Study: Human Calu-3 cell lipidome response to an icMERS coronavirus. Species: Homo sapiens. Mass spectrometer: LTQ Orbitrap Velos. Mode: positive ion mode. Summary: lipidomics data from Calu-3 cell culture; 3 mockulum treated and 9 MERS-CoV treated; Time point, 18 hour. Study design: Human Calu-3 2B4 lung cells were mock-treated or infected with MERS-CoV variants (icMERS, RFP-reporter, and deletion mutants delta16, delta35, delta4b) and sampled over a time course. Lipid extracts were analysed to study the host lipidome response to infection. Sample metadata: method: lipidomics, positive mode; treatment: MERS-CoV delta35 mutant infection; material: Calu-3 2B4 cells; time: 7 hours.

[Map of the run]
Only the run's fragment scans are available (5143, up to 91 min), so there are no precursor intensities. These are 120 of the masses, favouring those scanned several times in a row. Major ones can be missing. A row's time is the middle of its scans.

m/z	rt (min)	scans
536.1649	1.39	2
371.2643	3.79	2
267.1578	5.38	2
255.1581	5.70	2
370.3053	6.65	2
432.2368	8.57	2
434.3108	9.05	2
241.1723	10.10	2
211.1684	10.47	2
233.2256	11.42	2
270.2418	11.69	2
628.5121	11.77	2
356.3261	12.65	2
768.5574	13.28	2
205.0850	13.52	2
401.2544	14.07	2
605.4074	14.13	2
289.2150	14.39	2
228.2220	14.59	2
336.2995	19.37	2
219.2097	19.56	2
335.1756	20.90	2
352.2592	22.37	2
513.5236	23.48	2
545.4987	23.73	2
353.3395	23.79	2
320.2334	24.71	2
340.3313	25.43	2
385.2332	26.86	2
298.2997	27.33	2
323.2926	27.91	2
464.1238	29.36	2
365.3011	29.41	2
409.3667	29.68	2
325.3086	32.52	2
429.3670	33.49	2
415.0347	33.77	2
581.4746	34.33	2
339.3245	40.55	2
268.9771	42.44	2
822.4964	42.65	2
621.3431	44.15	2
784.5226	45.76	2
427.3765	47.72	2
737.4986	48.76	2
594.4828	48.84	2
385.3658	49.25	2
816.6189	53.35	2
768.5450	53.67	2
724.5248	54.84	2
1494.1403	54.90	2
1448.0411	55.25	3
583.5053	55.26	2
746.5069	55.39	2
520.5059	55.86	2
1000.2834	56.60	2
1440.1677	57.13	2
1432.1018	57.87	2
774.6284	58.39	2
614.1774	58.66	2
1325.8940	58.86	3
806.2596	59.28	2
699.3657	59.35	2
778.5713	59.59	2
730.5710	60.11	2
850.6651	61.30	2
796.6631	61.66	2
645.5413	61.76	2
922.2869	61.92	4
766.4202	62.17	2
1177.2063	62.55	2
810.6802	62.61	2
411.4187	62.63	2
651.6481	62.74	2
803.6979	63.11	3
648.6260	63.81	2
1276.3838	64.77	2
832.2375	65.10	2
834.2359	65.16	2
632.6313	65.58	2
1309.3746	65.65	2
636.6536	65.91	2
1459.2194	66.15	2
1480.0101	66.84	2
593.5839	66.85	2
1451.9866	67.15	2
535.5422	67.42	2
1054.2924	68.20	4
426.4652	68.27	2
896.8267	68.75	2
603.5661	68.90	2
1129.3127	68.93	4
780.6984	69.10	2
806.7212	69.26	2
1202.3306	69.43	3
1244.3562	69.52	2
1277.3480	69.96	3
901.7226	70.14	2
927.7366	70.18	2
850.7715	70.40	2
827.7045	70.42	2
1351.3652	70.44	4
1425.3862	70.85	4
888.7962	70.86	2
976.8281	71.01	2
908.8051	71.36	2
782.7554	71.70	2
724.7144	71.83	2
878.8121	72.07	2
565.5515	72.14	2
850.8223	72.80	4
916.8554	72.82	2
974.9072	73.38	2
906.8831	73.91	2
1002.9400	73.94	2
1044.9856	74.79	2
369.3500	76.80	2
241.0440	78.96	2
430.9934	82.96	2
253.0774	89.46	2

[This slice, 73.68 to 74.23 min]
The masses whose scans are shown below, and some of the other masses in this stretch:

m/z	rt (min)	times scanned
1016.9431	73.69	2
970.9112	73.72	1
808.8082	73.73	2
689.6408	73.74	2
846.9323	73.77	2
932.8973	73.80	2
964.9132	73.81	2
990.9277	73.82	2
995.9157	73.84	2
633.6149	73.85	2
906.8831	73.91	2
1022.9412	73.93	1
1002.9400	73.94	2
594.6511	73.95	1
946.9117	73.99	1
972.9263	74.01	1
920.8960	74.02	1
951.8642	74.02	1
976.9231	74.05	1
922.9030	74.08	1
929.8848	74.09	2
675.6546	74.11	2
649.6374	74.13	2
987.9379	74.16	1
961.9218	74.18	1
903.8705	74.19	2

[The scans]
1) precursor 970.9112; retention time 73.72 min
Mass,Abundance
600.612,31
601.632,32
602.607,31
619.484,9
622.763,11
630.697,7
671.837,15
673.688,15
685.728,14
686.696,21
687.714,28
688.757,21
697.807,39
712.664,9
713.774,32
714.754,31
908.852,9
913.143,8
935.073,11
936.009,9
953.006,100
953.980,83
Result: Tentative composition C63H120NO5+. A better scan would help confirm this.

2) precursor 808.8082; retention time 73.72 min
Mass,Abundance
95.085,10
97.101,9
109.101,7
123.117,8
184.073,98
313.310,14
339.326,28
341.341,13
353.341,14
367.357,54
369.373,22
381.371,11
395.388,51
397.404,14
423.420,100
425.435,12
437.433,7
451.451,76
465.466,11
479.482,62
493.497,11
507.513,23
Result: Fragments with one fitting formula: 123.117 C9H15+, 109.101 C8H13+, 97.101 C7H13+, 95.085 C7H11+.

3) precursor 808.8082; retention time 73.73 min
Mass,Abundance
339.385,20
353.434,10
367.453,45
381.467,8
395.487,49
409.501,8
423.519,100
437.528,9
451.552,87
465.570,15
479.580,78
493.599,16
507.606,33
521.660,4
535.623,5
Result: Tentative composition C52H106NO4+. A better scan would help confirm this.

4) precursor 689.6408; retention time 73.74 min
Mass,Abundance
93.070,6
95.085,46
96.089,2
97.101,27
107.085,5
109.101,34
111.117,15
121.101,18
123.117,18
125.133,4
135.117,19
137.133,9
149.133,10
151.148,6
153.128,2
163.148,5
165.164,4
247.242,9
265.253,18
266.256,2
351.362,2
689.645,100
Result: Fragment formulas: 109.101 C8H13+, 97.101 C7H13+, 95.085 C7H11+. Tentative composition C45H85O4+.

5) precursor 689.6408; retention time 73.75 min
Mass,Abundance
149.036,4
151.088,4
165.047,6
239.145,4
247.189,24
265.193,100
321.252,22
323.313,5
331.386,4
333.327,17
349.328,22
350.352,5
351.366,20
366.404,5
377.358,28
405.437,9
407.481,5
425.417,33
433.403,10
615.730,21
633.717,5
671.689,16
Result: Tentative composition C45H85O4+. A better scan would help confirm this.

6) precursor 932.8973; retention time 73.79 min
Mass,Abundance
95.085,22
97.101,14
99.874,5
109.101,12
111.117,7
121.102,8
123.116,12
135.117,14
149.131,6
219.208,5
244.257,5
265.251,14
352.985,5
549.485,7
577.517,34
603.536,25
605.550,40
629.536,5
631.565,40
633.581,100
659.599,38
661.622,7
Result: Tentative composition C60H118NO5+.

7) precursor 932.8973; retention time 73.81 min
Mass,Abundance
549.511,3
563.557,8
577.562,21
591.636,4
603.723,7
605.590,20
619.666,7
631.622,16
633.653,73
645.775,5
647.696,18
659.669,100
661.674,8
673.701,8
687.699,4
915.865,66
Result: Assigned product ions: 659.669 C45H87O2+, 633.653 C43H85O2+. Tentative composition C60H118NO5+.

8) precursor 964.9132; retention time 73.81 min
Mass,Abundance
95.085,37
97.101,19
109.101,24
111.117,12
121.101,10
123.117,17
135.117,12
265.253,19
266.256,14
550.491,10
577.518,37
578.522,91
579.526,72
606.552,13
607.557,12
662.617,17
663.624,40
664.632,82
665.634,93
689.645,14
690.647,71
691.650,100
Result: Tentative composition C61H120NO6+. What was isolated is the M+2 isotope of that ion.

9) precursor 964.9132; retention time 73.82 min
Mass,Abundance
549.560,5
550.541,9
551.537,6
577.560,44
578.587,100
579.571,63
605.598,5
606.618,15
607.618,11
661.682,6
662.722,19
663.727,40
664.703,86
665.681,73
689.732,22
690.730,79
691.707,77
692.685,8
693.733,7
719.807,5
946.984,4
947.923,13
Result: Ion formula C61H120NO6+; adduct and structure open. What was isolated is the M+2 isotope of that ion.

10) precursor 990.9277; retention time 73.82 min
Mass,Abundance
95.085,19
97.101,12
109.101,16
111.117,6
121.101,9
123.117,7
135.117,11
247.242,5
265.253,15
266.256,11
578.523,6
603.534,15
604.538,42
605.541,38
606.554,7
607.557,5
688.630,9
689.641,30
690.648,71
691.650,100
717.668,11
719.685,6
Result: Fragments with one fitting formula: 135.117 C10H15+, 121.101 C9H13+, 109.101 C8H13+, 97.101 C7H13+, 95.085 C7H11+.

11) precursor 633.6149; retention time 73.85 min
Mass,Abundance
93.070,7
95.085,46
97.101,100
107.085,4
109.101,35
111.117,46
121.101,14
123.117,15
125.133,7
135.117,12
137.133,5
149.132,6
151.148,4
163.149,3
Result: Candidate ion formulas, none certain: C42H81O3+, score 0.84. The first would be C42H80O3 as [M+H]+. Under C42H81O3+: fragment formulas: 111.117 C8H15+, 109.101 C8H13+, 97.101 C7H13+, 95.085 C7H11+.

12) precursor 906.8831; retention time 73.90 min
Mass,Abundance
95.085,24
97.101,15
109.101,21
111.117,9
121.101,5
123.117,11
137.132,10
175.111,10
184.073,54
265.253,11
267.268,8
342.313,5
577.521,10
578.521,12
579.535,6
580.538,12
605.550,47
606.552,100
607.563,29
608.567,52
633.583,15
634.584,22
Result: Fragments with one fitting formula: 137.132 C10H17+, 123.117 C9H15+, 109.101 C8H13+, 97.101 C7H13+, 95.085 C7H11+.

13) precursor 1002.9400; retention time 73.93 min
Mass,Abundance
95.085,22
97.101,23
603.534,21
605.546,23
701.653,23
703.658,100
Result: Ion formula C64H124NO6+; adduct and structure open. A better scan would help confirm this. Confidence 0.94.

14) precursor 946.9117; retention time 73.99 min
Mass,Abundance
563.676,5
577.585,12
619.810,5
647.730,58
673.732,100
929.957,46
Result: Tentative composition C61H120NO5+. A better scan would help confirm this.

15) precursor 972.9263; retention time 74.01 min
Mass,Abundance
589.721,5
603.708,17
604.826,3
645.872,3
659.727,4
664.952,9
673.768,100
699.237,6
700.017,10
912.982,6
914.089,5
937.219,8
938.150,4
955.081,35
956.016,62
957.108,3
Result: Tentative composition C63H122NO5+. A better scan would help confirm this.

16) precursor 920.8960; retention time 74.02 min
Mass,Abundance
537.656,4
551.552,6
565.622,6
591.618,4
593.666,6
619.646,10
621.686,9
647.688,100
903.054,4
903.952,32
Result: Tentative composition C59H118NO5+. A better scan would help confirm this.

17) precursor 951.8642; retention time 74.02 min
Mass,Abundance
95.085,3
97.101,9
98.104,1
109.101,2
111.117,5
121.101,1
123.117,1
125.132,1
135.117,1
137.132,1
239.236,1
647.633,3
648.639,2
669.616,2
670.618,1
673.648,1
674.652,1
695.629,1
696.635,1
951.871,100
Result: Tentative composition C61H116NaO5+. This ion alone may not settle the call. Confidence 0.64.

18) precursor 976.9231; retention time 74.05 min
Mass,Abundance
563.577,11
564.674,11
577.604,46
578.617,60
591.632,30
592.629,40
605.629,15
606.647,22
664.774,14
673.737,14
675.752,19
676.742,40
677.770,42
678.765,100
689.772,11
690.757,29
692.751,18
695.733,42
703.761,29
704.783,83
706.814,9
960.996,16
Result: Tentative composition C62H122NO6+.

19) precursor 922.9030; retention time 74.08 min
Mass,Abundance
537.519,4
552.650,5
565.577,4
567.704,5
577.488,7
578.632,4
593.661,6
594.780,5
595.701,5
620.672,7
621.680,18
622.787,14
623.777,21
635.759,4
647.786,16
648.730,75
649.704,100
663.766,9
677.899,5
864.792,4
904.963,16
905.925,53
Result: Tentative composition C59H118NO5+. What was isolated is the M+2 isotope of that ion.

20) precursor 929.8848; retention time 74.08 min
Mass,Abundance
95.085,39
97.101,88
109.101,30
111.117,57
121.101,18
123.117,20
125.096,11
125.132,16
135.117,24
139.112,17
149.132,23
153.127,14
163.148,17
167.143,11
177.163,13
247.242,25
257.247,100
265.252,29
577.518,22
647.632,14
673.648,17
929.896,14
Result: Peaks explained: 257.247 C16H33O2+, 97.101 C7H13+. Likely formula C61H116O5 ([M+H]+, ion C61H117O5+). Confidence 0.81.

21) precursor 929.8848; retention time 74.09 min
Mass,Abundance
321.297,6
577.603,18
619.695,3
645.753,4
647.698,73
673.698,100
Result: Tentative composition C61H117O5+. This ion alone may not settle the call. Some main peaks are unassigned, so the spectrum may be mixed.

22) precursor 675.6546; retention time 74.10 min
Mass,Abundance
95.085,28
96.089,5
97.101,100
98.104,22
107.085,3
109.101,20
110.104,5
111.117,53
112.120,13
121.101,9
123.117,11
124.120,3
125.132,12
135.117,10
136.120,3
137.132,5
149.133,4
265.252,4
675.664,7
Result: Fragments with one fitting formula: 125.132 C9H17+, 111.117 C8H15+, 109.101 C8H13+, 97.101 C7H13+, 95.085 C7H11+.

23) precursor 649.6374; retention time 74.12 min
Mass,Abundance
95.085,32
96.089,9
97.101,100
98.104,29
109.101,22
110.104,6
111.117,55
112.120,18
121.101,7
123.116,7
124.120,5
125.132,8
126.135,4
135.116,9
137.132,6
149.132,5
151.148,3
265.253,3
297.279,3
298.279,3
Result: Fragments with one fitting formula: 135.116 C10H15+, 111.117 C8H15+, 109.101 C8H13+, 97.101 C7H13+, 95.085 C7H11+. Candidate ion formulas, none certain: C45H81N2+, score 0.19.

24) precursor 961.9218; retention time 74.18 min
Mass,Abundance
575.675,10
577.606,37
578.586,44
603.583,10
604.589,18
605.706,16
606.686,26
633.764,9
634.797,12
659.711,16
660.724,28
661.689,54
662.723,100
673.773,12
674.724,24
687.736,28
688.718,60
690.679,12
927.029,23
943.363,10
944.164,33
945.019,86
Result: Tentative composition C61H121N2O5+. This ion alone may not settle the call.

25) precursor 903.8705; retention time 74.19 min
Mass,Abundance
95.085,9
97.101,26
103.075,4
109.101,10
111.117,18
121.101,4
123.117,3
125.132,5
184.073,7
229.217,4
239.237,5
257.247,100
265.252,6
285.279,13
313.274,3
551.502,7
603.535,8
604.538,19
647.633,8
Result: Fragment formulas: 257.247 C16H33O2+, 97.101 C7H13+. Tentative composition C59H115O5+.

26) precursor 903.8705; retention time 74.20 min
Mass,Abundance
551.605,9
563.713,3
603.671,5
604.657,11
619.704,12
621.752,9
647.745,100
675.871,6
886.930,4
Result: Tentative composition C59H115O5+.

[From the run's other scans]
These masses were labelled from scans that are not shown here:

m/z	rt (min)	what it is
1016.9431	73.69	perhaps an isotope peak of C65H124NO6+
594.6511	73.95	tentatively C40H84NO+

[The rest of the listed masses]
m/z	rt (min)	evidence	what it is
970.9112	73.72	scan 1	tentatively C63H120NO5+
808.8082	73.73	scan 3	tentatively C52H106NO4+
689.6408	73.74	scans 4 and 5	tentatively C45H85O4+
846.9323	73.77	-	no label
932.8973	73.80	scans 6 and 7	tentatively C60H118NO5+
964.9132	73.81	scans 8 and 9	perhaps an isotope peak of C61H120NO6+
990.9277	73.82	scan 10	no label
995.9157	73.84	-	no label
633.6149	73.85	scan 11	no label
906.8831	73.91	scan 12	no label
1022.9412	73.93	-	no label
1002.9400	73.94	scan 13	probably C64H124NO6+
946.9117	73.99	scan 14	tentatively C61H120NO5+
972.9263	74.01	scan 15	tentatively C63H122NO5+
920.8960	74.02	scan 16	tentatively C59H118NO5+
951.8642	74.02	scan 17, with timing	probably [M+Na]+ of the molecule that gives 929.8848 (C61H116O5)
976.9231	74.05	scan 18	tentatively C62H122NO6+
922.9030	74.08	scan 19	perhaps an isotope peak of C59H118NO5+
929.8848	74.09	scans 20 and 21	probably C61H116O5 [M+H]+
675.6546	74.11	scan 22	no label
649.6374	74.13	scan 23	no label
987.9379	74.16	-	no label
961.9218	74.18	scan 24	tentatively C61H121N2O5+
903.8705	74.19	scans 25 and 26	tentatively C59H115O5+

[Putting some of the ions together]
- At 74.09 min, 2 masses probably come from one molecule, C61H116O5: 929.8848 [M+H]+ and 951.8642 [M+Na]+.